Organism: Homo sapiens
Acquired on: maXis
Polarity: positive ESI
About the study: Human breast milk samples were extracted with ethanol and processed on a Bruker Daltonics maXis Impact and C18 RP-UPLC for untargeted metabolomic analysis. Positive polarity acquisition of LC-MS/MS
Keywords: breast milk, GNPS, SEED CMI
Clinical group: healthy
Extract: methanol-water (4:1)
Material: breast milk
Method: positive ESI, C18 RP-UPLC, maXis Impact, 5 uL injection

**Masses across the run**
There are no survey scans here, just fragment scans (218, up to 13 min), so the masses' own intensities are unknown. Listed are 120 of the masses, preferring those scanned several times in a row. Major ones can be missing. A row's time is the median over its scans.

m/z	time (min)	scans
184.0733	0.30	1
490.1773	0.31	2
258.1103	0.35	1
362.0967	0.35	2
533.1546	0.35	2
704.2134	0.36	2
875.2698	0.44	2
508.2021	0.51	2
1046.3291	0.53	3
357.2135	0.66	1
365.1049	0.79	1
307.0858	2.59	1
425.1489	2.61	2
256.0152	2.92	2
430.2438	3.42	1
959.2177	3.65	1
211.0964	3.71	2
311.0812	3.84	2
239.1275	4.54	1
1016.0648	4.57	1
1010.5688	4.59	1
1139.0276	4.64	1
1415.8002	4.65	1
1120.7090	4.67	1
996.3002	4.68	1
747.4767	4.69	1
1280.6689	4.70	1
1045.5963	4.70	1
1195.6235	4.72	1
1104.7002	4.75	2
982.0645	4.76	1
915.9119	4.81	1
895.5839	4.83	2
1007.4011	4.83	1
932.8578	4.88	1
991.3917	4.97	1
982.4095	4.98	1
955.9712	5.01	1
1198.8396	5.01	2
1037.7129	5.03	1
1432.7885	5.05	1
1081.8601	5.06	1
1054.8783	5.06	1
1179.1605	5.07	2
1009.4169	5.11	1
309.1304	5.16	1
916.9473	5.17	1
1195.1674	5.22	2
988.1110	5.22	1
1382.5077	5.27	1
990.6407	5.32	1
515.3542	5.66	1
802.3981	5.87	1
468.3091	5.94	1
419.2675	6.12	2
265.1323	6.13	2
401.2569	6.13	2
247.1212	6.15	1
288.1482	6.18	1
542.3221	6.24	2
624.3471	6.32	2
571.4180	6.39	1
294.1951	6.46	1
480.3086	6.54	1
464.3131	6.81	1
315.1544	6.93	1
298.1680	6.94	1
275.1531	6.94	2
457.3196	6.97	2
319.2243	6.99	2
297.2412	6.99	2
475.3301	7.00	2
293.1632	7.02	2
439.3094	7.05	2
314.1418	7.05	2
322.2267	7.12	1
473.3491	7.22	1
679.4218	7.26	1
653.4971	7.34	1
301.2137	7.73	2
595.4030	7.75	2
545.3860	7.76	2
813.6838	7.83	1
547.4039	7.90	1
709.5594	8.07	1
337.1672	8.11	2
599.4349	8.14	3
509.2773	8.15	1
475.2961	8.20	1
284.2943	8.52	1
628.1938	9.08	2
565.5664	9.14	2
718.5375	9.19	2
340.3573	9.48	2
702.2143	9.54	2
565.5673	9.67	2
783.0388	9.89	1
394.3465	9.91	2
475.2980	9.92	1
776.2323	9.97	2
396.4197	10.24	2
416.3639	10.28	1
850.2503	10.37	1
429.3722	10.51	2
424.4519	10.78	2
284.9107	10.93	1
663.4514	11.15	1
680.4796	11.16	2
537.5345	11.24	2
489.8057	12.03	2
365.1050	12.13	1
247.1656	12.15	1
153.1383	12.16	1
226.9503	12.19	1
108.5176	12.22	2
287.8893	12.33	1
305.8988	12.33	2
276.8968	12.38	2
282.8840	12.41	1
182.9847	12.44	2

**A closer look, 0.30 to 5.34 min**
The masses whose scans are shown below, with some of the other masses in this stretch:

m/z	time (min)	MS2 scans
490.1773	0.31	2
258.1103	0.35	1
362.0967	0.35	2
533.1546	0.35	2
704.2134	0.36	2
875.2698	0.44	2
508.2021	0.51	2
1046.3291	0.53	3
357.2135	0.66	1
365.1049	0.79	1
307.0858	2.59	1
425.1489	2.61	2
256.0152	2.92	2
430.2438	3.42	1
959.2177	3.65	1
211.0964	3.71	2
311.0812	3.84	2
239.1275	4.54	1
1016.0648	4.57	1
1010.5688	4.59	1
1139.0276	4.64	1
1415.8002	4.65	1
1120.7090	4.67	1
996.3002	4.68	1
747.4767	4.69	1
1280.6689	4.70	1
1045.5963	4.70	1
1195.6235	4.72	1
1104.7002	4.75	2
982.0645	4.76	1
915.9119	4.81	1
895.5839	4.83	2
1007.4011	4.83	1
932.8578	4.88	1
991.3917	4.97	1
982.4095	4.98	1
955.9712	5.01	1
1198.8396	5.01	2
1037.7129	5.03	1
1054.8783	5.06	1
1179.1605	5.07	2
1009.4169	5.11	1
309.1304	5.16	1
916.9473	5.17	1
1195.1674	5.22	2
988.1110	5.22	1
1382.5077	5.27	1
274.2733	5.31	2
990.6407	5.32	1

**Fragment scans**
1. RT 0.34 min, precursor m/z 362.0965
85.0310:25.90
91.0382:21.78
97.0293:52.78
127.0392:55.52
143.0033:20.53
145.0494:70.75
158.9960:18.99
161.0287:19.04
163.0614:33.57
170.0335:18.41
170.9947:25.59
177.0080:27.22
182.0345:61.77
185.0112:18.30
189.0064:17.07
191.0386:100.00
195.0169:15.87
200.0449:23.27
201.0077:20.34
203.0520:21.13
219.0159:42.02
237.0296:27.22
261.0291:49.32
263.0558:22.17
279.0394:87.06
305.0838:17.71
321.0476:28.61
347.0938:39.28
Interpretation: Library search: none. No formula scored well. Losses from the precursor: C6H10O5 to 200.0449, C6H12O6 to 182.0345. Fragments with one fitting formula: 127.0392 C6H7O3+, 91.0382 C3H7O3+.

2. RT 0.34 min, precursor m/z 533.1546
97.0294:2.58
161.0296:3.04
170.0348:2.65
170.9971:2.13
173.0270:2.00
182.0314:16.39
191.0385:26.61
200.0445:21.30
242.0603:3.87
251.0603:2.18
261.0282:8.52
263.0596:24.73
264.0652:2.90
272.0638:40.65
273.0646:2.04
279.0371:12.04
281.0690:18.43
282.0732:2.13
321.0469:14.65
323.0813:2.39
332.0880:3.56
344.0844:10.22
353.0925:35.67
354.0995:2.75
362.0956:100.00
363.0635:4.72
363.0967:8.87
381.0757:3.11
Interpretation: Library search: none. Ranked ion formulas (unconfirmed): C20H29N4O11S+ 0.14. Losses from the precursor: C6H12O6 to 353.0925.

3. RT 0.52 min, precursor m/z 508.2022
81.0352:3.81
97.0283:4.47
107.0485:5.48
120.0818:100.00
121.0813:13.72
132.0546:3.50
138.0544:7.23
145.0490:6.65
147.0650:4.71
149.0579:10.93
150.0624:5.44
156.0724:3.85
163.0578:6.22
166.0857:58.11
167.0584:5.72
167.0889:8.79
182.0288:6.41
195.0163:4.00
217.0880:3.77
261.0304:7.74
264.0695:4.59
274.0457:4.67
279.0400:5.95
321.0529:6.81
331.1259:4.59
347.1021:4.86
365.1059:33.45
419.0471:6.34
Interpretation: Tentative composition C21H34NO13+. Another ion of the same compound would help confirm this.

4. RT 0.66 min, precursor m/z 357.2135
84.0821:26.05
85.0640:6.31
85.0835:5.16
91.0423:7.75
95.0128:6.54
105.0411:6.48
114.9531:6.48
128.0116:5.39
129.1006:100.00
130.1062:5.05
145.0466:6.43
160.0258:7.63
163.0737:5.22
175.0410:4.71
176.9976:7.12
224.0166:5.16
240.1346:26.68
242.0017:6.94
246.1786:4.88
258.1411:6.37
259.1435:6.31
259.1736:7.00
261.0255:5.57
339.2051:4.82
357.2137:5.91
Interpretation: Tentative composition C16H29N4O5+. This scan alone may not settle the call.

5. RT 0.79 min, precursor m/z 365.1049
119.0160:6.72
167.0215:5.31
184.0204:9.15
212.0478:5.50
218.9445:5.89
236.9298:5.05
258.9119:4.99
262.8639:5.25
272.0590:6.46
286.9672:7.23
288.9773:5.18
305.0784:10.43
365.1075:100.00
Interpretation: Composition C12H22NaO11+; not identified further. This scan alone may not settle the call.

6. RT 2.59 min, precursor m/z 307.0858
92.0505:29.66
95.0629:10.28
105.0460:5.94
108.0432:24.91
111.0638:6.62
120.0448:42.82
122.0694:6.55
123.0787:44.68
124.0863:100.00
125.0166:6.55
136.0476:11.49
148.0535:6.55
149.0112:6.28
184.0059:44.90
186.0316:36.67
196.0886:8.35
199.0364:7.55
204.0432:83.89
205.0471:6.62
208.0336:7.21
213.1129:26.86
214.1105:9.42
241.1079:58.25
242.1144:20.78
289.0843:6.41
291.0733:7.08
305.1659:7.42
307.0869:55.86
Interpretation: Tentatively Cc1cc(C)nc(NS(=O)(=O)c2ccc(NC=O)cc2)n1 (C13H14N4O3S, [M+H]+). Estimated probability 0.69. Likely class: Benzene and substituted derivatives.
Ranked candidates for C13H14N4O3S [M+H]+:
69% Cc1cc(C)nc(NS(=O)(=O)c2ccc(NC=O)cc2)n1
31% not listed
Annotated peaks:
108.0432 = C4H4N4+•
120.0448 = C7H6NO+
123.0787 = C6H9N3+•
124.0863 = C6H10N3+
125.0166 = C5H5N2S+
148.0535 = C4H10N3OS+
184.0059 = C7H6NO3S+
186.0316 = C11H6O3+•
204.0432 = C6H10N3O3S+
213.1129 = C12H13N4+
241.1079 = C13H13N4O+
307.0869 = precursor

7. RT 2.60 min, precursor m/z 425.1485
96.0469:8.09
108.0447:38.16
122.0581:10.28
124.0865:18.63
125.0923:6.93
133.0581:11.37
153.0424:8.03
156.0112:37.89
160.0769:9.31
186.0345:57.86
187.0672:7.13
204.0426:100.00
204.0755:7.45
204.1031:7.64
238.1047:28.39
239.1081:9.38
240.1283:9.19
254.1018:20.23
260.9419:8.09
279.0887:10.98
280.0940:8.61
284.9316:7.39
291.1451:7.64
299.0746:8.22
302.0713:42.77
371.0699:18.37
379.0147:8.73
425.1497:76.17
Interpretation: Tentative composition C18H25N4O6S+. This scan alone may not settle the call. Estimated probability 0.70.
Ranked candidates for C18H24N4O6S [M+H]+:
10% Cc1cc(C)nc(NS(=O)(=O)c2ccc(NC3OC(C)C(O)C(O)C3O)cc2)n1 (in silico)
90% not listed
Annotated peaks:
108.0447 = C6H6NO+
124.0865 = C6H10N3+
156.0112 = C6H6NO2S+
238.1047 = C10H14N4O3+•
254.1018 = C12H16NO5+
291.1451 = C14H19N4O3+
302.0713 = C15H14N2O3S+•
425.1497 = precursor

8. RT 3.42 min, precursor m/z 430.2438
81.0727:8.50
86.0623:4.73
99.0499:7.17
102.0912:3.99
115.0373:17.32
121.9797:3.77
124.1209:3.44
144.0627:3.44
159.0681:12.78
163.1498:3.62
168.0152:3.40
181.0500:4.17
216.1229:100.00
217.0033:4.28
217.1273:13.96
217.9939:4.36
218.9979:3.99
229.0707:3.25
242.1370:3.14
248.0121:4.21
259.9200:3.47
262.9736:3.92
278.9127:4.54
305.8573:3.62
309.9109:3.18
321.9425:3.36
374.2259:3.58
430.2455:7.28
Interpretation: Tentative composition C21H36NO8+. Estimated probability 0.54.
Annotated peaks:
159.0681 = C10H9NO+•
181.0500 = C9H9O4+
216.1229 = C10H18NO4+
217.9939 = C6H4NO8+
430.2455 = precursor

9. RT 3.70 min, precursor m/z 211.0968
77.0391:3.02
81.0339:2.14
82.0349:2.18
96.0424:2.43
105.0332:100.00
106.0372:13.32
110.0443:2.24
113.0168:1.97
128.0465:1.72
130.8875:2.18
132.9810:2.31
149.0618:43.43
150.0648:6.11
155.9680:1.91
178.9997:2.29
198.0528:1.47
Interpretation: Likely 2-(2-Hydroxyethoxy)ethyl benzoate, O=C(OCCOCCO)c1ccccc1 (C11H14O4, [M+H]+). Estimated probability 0.71. Likely class: Benzene and substituted derivatives. This scan alone may not settle the call.
Ranked candidates for C11H14O4 [M+H]+:
71% 2-(2-Hydroxyethoxy)ethyl benzoate, O=C(OCCOCCO)c1ccccc1
29% not listed
Annotated peaks:
105.0332 = C7H5O+ benzoyl

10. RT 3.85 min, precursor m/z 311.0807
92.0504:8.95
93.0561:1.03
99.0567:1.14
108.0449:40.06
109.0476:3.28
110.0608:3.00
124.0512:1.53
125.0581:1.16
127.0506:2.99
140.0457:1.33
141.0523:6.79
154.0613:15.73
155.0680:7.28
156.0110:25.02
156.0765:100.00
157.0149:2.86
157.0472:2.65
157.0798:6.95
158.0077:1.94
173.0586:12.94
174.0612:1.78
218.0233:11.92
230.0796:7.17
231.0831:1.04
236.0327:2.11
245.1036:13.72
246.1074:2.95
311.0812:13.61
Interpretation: Likely Sulfadimethoxine, COc1cc(NS(=O)(=O)c2ccc(N)cc2)nc(OC)n1 (C12H14N4O4S, [M+H]+). Estimated probability 0.79.
Ranked candidates for C12H14N4O4S [M+H]+:
79% Sulfadimethoxine, COc1cc(NS(=O)(=O)c2ccc(N)cc2)nc(OC)n1
9% sulphamoprine, COc1cc(OC)nc(NS(=O)(=O)c2ccc(N)cc2)n1
5% Sulfadoxine, COc1ncnc(NS(=O)(=O)c2ccc(N)cc2)c1OC
7% not listed
Annotated peaks:
92.0504 = C6H6N+ (piece *c1ccc(N)cc1)
108.0449 = C6H6NO+
154.0613 = C6H8N3O2+ (piece *Nc1cc(OC)nc(OC)n1)
156.0110 = C6H6NO2S+ (piece *S(=O)(=O)c1ccc(N)cc1)
156.0765 = C6H10N3O2+ (piece *Nc1cc(OC)nc(OC)n1)
173.0586 = C9H7N3O+•
218.0233 = C6H8N3O4S+ (piece *S(=O)(=O)Nc1cc(OC)nc(OC)n1)
245.1036 = C12H13N4O2+
311.0812 = precursor

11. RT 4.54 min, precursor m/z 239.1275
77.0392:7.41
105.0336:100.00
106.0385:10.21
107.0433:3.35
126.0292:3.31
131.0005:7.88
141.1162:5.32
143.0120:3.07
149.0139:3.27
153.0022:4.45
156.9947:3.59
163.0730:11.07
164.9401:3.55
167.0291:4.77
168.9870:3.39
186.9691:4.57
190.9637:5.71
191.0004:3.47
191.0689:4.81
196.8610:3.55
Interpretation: Ion C13H19O4+, likely [M+H]+ of C13H18O4; structure open. Estimated probability 0.75. Likely class: Benzene and substituted derivatives. This scan alone may not settle the call.
Ranked candidates for C13H18O4 [M+H]+:
6% 1-(2-hydroxypropoxy)propan-2-yl benzoate, CC(O)COCC(C)OC(=O)c1ccccc1
5% 2-(2-hydroxypropoxy)propyl benzoate, CC(O)COC(C)COC(=O)c1ccccc1
4% 3-(3-hydroxypropoxy)propyl benzoate, O=C(OCCCOCCCO)c1ccccc1
85% not listed
Annotated peaks:
77.0392 = C6H5+
105.0336 = C7H5O+

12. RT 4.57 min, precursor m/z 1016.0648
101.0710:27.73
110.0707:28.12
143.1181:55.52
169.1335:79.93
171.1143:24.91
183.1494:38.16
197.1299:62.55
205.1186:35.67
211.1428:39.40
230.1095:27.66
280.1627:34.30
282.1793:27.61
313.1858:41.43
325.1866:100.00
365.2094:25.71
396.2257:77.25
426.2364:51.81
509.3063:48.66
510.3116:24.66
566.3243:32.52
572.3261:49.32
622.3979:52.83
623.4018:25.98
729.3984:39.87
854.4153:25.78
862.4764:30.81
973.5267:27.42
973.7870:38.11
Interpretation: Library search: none. No formula scored well. Fragments with one fitting formula: 143.1181 C7H15N2O+, 110.0707 C5H8N3+, 101.0710 C4H9N2O+.

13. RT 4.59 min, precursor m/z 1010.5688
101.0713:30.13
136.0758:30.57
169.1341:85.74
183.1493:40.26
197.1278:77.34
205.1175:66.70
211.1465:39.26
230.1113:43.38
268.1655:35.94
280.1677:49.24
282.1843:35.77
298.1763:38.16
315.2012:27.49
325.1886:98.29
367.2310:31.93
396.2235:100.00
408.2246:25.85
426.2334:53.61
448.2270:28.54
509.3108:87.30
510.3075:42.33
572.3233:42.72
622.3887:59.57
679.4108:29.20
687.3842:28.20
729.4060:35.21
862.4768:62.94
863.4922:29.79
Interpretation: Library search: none. No formula scored well. Fragments with one fitting formula: 169.1341 C9H17N2O+, 136.0758 C8H10NO+, 101.0713 C4H9N2O+.

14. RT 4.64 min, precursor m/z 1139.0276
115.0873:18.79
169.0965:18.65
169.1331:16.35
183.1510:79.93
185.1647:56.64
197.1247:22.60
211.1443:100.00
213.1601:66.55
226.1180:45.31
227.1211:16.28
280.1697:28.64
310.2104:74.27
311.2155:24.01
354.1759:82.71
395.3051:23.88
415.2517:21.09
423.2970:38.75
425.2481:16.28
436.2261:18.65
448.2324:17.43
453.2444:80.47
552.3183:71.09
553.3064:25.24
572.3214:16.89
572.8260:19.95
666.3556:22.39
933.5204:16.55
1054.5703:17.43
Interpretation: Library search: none. No formula scored well. Fragments with one fitting formula: 115.0873 C5H11N2O+.

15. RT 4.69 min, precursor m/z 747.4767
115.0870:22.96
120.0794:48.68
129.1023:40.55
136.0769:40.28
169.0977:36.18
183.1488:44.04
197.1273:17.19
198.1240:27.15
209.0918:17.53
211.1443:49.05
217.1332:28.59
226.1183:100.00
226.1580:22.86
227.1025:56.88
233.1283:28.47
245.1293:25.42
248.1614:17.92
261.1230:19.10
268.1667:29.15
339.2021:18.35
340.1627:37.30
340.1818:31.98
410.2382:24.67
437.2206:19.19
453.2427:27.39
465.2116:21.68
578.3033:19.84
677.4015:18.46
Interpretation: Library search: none. No formula scored well. Fragments with one fitting formula: 129.1023 C6H13N2O+, 115.0870 C5H11N2O+.

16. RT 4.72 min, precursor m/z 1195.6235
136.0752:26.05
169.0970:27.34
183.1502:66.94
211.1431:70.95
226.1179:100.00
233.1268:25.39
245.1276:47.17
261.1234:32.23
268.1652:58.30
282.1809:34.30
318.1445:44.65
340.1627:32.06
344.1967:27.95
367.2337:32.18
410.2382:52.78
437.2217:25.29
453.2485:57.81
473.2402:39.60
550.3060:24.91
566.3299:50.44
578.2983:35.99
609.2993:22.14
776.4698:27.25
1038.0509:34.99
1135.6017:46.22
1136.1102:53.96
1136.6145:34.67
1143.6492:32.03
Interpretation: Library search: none. No formula scored well. Losses from the precursor: C2H4O2 to 1135.6017.

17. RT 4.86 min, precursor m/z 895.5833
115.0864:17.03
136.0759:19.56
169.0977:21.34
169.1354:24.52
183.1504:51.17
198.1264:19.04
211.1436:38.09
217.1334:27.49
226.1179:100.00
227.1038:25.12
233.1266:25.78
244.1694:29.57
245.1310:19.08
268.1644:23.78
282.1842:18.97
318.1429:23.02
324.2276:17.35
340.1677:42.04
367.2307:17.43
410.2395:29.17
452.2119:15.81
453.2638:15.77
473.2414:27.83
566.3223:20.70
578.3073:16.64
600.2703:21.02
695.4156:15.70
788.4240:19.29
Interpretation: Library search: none. No formula scored well. Fragments with one fitting formula: 136.0759 C8H10NO+, 115.0864 C5H11N2O+.

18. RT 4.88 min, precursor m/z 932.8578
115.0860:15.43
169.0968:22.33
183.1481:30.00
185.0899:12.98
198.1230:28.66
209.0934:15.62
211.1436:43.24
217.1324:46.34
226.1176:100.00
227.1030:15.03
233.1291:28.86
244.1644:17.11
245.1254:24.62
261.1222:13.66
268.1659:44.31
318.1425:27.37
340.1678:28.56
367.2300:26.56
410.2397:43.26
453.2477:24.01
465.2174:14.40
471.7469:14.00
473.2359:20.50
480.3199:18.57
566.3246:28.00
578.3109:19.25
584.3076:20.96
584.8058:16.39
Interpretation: Tentative composition C59H114NO6+. This scan alone may not settle the call. Much of the strong signal is not assigned to this ion.

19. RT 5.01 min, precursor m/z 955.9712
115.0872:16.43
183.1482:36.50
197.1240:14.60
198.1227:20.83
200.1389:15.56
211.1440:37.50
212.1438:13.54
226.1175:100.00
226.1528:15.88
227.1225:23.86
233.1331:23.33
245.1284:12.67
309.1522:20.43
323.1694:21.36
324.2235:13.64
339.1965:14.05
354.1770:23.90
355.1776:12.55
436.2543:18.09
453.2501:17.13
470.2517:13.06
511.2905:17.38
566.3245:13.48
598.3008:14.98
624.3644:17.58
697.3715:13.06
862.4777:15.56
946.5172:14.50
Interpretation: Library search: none. No formula scored well. Fragments with one fitting formula: 115.0872 C5H11N2O+.

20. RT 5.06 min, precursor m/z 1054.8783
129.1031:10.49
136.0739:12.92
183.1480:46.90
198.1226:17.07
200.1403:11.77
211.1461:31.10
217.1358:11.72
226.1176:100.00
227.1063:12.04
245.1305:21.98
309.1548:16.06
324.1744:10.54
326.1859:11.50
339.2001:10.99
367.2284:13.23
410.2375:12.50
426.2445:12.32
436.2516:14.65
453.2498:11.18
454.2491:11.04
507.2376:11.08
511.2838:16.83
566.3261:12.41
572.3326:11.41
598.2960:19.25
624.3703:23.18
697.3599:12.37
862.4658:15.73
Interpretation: Tentative composition C69H116NO6+. Much of the strong signal is not assigned to this ion.

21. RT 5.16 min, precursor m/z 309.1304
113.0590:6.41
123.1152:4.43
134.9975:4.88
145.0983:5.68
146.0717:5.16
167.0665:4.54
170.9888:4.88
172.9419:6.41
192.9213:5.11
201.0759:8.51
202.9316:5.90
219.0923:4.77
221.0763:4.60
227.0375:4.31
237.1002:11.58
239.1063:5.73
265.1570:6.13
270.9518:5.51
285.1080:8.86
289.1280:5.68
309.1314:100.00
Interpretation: Composition C14H22NaO6+; not identified further. Another ion of the same compound would help confirm this.

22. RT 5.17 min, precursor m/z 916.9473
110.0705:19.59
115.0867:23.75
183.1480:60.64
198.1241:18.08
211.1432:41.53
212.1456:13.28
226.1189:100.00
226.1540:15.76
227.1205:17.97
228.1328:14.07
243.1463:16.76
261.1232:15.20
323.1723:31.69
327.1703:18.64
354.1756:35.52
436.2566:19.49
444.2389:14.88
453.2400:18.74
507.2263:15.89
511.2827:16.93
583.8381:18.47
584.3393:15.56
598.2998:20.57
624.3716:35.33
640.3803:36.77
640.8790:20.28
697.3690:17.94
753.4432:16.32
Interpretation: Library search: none. No formula scored well. Fragments with one fitting formula: 115.0867 C5H11N2O+, 110.0705 C5H8N3+.

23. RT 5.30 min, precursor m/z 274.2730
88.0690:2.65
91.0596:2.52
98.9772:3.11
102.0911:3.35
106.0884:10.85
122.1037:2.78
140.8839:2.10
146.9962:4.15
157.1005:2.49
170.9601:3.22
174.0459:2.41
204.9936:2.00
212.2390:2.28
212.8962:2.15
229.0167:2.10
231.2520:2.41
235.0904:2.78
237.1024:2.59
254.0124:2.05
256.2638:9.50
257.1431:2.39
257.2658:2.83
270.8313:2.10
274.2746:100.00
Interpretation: Composition C16H36NO2+; not identified further. This scan alone may not settle the call.

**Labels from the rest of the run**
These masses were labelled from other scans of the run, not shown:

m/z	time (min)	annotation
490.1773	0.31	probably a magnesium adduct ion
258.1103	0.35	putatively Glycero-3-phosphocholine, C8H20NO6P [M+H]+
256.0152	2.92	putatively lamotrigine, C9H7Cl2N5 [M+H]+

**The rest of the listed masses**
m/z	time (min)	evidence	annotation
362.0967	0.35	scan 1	not assigned
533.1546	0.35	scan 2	not assigned
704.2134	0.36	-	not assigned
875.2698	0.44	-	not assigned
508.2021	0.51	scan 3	tentatively C21H34NO13+
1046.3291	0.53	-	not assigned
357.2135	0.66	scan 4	tentatively C16H29N4O5+
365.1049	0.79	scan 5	probably C12H22NaO11+
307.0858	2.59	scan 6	tentatively Cc1cc(C)nc(NS(=O)(=O)c2ccc(NC=O)cc2)n1, C13H14N4O3S [M+H]+
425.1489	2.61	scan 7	tentatively C18H25N4O6S+
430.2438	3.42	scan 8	tentatively C21H36NO8+
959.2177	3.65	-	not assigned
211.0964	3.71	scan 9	likely 2-(2-Hydroxyethoxy)ethyl benzoate, C11H14O4 [M+H]+, usually a lab contaminant
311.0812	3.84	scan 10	likely Sulfadimethoxine, C12H14N4O4S [M+H]+, often an added standard
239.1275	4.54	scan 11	probably C13H18O4 [M+H]+
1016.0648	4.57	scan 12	not assigned
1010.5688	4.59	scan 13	not assigned
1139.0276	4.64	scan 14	not assigned
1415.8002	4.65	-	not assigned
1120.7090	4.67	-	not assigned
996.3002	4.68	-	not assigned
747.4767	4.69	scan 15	not assigned
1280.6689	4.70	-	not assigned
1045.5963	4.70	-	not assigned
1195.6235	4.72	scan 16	not assigned
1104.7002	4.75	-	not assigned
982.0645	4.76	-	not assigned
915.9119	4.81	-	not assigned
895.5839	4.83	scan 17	not assigned
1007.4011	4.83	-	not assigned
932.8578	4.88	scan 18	tentatively C59H114NO6+ (the spectrum may be mixed)
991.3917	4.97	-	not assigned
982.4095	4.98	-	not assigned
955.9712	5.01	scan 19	not assigned
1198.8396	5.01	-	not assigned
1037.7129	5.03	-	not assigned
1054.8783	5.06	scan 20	tentatively C69H116NO6+ (the spectrum may be mixed)
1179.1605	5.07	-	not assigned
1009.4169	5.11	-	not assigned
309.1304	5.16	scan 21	probably C14H22NaO6+
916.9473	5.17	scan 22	not assigned
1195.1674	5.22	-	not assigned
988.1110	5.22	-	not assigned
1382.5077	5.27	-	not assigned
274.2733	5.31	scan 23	probably C16H36NO2+
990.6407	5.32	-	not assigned